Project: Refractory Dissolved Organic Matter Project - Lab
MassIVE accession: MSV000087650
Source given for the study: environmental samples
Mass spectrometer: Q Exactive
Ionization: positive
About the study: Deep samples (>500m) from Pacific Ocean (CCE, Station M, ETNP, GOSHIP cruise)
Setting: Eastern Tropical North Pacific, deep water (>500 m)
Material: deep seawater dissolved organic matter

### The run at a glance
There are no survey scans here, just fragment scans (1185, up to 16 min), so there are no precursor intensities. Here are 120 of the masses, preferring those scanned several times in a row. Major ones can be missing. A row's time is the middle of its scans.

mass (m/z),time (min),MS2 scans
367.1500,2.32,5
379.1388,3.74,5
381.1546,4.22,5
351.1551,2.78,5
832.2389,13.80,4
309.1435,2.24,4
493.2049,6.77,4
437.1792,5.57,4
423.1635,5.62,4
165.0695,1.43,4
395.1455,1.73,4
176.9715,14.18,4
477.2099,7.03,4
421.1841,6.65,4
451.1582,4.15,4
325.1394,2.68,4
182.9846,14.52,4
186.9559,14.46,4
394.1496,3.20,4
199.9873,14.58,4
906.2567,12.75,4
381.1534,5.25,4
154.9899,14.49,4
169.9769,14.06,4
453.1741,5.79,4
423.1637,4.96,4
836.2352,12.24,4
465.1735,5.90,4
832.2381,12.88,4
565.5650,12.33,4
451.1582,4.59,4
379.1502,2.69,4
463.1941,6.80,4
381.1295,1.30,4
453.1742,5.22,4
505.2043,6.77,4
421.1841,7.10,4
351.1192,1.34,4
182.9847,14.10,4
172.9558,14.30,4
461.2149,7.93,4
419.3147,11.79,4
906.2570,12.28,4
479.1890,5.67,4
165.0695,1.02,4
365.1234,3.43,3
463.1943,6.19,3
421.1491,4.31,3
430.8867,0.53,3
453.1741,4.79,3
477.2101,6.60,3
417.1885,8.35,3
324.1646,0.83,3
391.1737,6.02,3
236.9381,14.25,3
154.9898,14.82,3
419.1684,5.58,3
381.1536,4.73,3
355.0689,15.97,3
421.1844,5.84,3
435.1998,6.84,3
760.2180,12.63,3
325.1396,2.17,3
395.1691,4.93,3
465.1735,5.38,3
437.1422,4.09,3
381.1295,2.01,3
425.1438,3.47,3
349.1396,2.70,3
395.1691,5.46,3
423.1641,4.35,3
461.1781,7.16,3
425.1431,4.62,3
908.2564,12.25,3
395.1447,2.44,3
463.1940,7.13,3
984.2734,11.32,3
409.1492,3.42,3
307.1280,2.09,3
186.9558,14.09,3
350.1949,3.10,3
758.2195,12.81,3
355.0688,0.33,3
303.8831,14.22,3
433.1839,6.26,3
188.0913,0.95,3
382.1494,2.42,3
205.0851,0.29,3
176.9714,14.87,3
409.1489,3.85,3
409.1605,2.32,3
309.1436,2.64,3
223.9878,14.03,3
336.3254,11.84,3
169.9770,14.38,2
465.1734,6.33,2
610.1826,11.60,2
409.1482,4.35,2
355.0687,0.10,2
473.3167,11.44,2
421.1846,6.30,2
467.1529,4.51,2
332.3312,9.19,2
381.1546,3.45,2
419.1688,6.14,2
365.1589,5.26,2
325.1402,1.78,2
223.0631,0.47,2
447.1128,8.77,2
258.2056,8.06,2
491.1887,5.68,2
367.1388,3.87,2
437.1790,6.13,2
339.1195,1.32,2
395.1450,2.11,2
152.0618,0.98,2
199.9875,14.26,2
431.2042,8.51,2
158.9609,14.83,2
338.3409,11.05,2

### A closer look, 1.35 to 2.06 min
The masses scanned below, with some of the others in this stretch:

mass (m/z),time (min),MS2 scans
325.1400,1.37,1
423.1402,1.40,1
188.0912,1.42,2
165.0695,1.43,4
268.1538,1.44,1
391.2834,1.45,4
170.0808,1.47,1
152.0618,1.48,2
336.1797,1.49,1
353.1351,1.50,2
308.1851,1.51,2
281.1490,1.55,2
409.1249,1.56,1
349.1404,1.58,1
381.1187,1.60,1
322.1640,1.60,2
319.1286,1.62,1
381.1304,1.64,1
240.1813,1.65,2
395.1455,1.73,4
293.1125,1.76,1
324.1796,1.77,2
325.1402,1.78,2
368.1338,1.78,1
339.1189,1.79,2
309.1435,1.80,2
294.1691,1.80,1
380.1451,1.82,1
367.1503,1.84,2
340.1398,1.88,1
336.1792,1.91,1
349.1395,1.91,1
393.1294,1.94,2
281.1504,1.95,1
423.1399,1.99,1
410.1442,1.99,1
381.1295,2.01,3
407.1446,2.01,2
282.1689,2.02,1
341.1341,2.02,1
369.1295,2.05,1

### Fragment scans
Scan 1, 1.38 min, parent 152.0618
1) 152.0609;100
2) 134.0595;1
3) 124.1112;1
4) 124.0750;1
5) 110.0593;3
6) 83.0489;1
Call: Unassigned.

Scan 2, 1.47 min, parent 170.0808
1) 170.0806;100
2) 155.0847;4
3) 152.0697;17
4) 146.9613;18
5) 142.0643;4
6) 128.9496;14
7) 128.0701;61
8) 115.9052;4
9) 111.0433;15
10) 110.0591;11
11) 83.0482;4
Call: The ion is C8H12NO3+.
Peak formulas, by exact mass: 83.0482 C5H7O+ loss of C3H5NO2; 110.0591 C6H8NO+ loss of C2H4O2; 111.0433 C6H7O2+ loss of C2H5NO; 128.0701 C6H10NO2+ loss of C2H2O; 152.0697 C8H10NO2+ loss of H2O; 170.0806 precursor

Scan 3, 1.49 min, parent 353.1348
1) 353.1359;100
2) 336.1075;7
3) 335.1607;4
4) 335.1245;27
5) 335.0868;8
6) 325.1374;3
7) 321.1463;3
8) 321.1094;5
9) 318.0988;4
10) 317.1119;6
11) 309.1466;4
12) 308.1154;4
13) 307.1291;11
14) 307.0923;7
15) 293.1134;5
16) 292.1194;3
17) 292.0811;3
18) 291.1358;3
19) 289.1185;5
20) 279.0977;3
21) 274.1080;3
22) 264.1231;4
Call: Precursor loses NH3 to 336.1075, H2O to 335.1245, CH2O2 to 307.1291, C2H6O to 307.0923.

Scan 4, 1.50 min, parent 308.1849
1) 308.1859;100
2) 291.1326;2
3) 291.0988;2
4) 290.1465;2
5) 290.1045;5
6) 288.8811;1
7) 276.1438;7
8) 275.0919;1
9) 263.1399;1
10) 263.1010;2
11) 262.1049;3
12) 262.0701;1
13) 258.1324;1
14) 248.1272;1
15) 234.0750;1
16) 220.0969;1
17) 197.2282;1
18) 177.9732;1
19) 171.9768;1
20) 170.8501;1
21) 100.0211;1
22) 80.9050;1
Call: Probably not a sample metabolite as such: calcium adduct ion, CaC12H29N4ONa+.

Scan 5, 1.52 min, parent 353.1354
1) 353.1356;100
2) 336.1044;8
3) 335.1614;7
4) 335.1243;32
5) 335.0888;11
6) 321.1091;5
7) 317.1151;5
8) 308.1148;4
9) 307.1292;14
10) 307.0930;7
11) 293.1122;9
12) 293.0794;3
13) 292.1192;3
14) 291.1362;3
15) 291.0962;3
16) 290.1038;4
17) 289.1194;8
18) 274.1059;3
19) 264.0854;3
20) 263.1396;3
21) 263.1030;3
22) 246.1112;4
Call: Precursor loses H2O to 335.1243, CH2O2 to 307.1292, C2H6O to 307.0930, CH2O2 + H2O to 289.1194.

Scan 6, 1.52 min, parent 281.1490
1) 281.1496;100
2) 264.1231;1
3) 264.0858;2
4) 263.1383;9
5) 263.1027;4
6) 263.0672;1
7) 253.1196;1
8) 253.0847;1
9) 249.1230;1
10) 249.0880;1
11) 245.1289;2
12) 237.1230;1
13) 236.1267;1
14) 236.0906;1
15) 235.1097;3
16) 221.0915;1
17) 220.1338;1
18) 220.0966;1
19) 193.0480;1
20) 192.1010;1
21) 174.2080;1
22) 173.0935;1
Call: Tentative composition C14H21N2O4+. The call may need more than this one scan.
Peak formulas, by exact mass: 192.1010 C11H14NO2+ loss of C3H7NO2; 193.0480 C10H9O4+ loss of C4H12N2; 220.0966 C12H14NO3+ loss of C2H7NO; 221.0915 C11H13N2O3+ loss of C3H8O; 236.0906 C12H14NO4+ loss of C2H7N; 236.1267 C13H18NO3+ loss of CH3NO; 237.1230 C12H17N2O3+ loss of C2H4O; 249.1230 C13H17N2O3+ loss of CH4O; 263.1383 C14H19N2O3+ loss of H2O; 281.1496 precursor

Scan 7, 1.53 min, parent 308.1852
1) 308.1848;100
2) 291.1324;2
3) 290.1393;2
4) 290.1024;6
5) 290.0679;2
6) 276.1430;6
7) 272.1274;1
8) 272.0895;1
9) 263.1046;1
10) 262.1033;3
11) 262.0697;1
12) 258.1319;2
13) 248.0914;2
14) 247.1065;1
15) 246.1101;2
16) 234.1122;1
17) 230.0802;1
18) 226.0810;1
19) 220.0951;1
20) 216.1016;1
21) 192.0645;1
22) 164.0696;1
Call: Probably not a sample metabolite as such: calcium adduct ion, CaC12H29N4ONa+.

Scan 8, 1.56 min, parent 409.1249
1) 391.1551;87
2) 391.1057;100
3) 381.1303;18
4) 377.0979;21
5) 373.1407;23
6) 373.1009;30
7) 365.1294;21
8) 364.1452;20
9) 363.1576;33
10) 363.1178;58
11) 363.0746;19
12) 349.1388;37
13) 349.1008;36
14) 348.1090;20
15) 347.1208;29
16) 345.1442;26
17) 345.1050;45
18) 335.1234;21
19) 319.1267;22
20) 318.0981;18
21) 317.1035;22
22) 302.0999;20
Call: Precursor loses CO to 381.1303, CH4O to 377.0979, CH2O2 to 363.1178, C2H2O3 to 335.1234.

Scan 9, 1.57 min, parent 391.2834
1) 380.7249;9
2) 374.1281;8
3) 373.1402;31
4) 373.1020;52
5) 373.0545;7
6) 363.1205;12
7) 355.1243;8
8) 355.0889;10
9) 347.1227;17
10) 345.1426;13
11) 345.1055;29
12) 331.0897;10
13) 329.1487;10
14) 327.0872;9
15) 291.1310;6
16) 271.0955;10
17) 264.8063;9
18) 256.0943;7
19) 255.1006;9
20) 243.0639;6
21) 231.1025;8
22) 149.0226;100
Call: Ion C24H39O4+, likely [M+H]+ of C24H38O4; structure open.

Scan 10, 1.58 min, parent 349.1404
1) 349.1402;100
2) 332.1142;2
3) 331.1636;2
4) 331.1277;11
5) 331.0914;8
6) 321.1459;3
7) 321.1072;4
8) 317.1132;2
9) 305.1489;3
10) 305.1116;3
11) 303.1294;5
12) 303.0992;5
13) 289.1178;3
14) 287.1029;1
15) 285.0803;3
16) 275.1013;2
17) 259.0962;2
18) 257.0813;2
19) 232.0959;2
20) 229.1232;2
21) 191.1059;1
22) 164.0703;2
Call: Precursor loses CO to 321.1459, CH4O to 317.1132, CO2 to 305.1489, C2H4O2 to 289.1178.

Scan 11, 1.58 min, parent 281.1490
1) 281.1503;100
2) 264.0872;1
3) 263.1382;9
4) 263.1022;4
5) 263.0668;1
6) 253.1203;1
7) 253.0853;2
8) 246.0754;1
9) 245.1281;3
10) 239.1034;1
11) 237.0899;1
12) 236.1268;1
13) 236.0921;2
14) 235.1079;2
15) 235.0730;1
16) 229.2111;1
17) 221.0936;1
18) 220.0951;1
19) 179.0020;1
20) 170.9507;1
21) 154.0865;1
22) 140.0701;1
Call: Precursor loses H2O to 263.1382, 2 H2O to 245.1281, C2H6O to 235.1079. By mass alone: 140.0701 C7H10NO2+.

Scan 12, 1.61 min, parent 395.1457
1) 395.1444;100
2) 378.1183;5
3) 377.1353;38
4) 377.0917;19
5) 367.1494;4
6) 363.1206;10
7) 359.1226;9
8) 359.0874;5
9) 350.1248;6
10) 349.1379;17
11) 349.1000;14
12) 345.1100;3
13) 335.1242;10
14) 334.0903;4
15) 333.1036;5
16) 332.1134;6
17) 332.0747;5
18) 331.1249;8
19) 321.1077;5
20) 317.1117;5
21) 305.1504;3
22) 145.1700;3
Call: Reads as metal adduct ion.

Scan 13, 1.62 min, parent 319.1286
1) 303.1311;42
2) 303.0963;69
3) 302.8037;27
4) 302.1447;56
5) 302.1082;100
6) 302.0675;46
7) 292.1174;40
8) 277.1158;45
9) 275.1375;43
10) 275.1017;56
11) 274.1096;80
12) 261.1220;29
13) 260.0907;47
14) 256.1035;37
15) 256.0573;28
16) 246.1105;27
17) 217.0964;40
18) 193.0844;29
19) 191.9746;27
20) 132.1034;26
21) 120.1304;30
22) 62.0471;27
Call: Tentative composition C16H19N2O5+. This ion alone may not settle the call.

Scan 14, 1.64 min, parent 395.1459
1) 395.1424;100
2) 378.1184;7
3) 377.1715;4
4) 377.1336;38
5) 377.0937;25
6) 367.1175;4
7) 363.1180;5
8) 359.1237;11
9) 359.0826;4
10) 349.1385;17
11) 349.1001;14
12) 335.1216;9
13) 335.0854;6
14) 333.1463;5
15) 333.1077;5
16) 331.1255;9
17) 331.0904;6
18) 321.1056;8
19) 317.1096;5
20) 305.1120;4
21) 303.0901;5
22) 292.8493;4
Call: Reads as metal adduct ion.

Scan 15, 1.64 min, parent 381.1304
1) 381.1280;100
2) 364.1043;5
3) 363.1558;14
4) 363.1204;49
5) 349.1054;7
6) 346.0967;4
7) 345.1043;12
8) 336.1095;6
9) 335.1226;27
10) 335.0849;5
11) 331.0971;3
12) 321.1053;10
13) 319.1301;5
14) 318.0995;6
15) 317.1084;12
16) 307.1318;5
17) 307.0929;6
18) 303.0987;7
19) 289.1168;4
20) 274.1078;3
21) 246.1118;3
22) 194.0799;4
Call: Tentative composition C20H22NaO6+. A better scan would help confirm this.

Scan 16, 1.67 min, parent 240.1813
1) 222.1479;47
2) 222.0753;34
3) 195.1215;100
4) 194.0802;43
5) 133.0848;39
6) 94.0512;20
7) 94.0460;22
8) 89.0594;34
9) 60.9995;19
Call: Tentative composition C10H26NO5+. A better scan would help confirm this.

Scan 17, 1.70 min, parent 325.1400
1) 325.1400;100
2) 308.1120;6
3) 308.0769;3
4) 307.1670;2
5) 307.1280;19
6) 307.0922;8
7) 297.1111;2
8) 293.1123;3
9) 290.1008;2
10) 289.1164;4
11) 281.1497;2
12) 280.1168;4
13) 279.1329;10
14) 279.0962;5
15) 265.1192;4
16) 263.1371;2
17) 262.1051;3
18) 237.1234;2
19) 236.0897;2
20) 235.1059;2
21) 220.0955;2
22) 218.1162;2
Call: Precursor loses NH3 to 308.1120, H2O to 307.1280, CH2O2 to 279.1329, C2H4O2 to 265.1192.

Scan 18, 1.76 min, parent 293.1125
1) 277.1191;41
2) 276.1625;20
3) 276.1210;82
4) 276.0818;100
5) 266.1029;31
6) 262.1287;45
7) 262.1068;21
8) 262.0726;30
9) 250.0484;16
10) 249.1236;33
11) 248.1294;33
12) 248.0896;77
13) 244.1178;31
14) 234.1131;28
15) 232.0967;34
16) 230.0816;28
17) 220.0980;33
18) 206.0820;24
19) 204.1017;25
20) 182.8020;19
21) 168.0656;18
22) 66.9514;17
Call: Tentative composition C14H17N2O5+.

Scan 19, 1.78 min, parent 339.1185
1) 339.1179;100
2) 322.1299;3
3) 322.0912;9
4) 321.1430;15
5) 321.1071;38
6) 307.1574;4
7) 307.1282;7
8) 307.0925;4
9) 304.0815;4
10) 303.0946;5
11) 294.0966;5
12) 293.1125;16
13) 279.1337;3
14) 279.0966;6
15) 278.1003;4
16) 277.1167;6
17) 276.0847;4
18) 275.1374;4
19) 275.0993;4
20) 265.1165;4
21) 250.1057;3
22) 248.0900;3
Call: Ion C15H19N2O7+, likely [M+H]+ of C15H18N2O7; structure open.
Peak formulas, by exact mass: 248.0900 C13H14NO4+ loss of C2H5NO3; 250.1057 C13H16NO4+ loss of C2H3NO3; 265.1165 C13H17N2O4+ loss of C2H2O3; 275.0993 C11H17NO7+•; 276.0847 C14H14NO5+ loss of CH5NO2; 277.1167 C14H17N2O4+ loss of CH2O3; 278.1003 C14H16NO5+ loss of CH3NO2; 279.0966 C13H15N2O5+ loss of C2H4O2; 293.1125 C14H17N2O5+ loss of CH2O2; 294.0966 C14H16NO6+ loss of CH3NO; 304.0815 C15H14NO6+ loss of H2O + NH3; 307.0925 C14H15N2O6+ loss of CH4O; 321.1071 C15H17N2O6+ loss of H2O; 322.0912 C15H16NO7+ loss of NH3; 339.1179 precursor

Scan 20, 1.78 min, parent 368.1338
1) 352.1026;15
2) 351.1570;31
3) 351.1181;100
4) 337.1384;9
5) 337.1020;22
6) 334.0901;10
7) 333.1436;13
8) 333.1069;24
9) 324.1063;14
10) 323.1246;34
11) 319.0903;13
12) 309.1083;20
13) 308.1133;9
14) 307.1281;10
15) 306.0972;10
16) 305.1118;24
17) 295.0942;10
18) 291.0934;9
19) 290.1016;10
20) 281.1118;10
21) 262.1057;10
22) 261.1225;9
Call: Reads as metal adduct ion.

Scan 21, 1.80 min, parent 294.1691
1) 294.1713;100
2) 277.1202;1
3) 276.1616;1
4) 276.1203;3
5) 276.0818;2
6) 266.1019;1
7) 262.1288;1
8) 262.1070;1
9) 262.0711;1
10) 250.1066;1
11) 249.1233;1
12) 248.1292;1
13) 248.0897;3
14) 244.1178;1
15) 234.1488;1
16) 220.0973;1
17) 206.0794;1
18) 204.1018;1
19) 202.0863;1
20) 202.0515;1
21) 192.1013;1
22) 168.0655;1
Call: Reads as metal adduct ion. A better scan would help confirm this.

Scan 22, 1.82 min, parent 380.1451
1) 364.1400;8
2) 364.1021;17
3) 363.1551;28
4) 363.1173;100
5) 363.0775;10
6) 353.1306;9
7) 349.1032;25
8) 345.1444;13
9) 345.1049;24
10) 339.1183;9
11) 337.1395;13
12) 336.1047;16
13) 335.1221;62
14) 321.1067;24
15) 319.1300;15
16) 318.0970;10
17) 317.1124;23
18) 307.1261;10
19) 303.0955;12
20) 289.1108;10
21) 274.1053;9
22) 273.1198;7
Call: Tentative composition C17H22N3O7+. This ion alone may not settle the call.
Peak formulas, by exact mass: 274.1053 C15H16NO4+; 303.0955 C15H15N2O5+ loss of C2H7NO2; 317.1124 C16H17N2O5+ loss of CH5NO2; 318.0970 C16H16NO6+ loss of CH6N2O; 321.1067 C15H17N2O6+ loss of C2H5NO; 335.1221 C16H19N2O6+ loss of CH3NO; 339.1183 C15H19N2O7+ loss of C2H3N; 363.1173 C17H19N2O7+ loss of NH3

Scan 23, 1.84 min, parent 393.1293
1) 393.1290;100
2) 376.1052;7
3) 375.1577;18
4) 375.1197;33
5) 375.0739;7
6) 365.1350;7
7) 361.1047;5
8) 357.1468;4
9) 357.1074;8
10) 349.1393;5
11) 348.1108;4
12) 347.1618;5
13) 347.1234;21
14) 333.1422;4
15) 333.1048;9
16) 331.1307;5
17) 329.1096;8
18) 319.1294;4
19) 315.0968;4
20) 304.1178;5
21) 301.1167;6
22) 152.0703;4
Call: Precursor loses 2 H2O to 357.1074, CO2 to 349.1393, CH2O2 to 347.1234, C2H2O3 to 319.1294. By mass alone: 152.0703 C8H10NO2+.

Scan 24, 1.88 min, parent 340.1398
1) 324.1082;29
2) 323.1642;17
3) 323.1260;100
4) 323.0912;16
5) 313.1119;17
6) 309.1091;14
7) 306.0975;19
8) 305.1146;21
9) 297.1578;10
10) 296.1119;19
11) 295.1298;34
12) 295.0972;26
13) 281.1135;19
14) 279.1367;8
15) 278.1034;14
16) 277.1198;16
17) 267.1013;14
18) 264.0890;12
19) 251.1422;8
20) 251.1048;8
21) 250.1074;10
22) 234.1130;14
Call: No annotation.

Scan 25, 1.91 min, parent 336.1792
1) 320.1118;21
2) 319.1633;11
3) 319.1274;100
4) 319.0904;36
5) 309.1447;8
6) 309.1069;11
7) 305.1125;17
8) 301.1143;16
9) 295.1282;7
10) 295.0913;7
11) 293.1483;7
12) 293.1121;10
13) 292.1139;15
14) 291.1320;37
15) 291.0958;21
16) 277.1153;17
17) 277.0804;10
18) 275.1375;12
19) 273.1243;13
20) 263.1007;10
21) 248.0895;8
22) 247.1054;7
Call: Tentative composition C18H26NO5+. The call may need more than this one scan. Much of the strong signal is not assigned to this ion.

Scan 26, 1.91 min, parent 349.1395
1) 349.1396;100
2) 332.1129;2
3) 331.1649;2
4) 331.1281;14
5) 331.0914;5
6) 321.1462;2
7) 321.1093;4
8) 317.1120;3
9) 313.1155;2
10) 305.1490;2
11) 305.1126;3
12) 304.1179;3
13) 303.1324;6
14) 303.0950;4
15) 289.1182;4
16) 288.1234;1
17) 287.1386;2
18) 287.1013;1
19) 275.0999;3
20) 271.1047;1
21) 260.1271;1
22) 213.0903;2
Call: Precursor loses H2O to 331.1281, CH4O to 317.1120, CH2O2 to 303.1324, C2H4O2 to 289.1182.

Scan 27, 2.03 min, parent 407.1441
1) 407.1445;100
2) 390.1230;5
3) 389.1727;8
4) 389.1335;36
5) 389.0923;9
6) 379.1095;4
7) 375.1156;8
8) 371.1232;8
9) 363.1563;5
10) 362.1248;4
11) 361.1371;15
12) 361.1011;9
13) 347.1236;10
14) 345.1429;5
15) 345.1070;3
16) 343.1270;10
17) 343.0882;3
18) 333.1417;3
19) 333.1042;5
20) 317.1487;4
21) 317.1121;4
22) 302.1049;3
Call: Formula only (level 4): C19H22N2O8, [M+H]+.
Peak formulas, by exact mass: 317.1121 C16H17N2O5+ loss of C3H6O3; 317.1487 C17H21N2O4+ loss of C2H2O4; 333.1417 C17H21N2O5+ loss of C2H2O3; 343.1270 C18H19N2O5+ loss of CH2O2 + H2O; 345.1070 C17H17N2O6+ loss of C2H6O2; 345.1429 C18H21N2O5+ loss of CH2O3; 347.1236 C17H19N2O6+ loss of C2H4O2; 361.1011 C17H17N2O7+ loss of C2H6O; 361.1371 C18H21N2O6+ loss of CH2O2; 371.1232 C19H19N2O6+ loss of 2 H2O; 375.1156 C18H19N2O7+ loss of CH4O; 389.1335 C19H21N2O7+ loss of H2O; 407.1445 precursor

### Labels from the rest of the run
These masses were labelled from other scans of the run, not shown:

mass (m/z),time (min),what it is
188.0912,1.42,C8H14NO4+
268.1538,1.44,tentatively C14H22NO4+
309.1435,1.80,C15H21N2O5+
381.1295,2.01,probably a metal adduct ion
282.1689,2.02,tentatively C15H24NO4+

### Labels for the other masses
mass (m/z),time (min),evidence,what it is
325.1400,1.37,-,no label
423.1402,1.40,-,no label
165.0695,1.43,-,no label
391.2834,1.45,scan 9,probably C24H38O4 [M+H]+
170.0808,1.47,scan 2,C8H12NO3+
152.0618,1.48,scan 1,no label
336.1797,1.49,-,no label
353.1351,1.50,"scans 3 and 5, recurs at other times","no label (perhaps background, or a peak's tail)"
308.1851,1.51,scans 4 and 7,probably a calcium adduct ion
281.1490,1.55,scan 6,tentatively C14H21N2O4+
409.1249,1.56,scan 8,no label
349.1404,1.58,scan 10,no label
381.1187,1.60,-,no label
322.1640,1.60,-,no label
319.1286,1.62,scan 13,tentatively C16H19N2O5+
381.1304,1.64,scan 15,tentatively C20H22NaO6+
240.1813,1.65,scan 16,tentatively C10H26NO5+
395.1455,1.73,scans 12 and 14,probably a metal adduct ion
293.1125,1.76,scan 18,tentatively C14H17N2O5+
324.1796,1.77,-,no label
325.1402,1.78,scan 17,no label
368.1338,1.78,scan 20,probably a metal adduct ion
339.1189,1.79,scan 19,probably C15H18N2O7 [M+H]+
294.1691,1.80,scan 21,probably a metal adduct ion
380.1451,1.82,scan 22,tentatively C17H22N3O7+
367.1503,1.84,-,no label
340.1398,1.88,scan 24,no label
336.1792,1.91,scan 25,tentatively C18H26NO5+ (the spectrum may be mixed)
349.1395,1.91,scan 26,no label
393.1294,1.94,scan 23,no label
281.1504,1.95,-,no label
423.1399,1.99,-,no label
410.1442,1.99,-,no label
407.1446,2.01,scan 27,probably C19H22N2O8 [M+H]+
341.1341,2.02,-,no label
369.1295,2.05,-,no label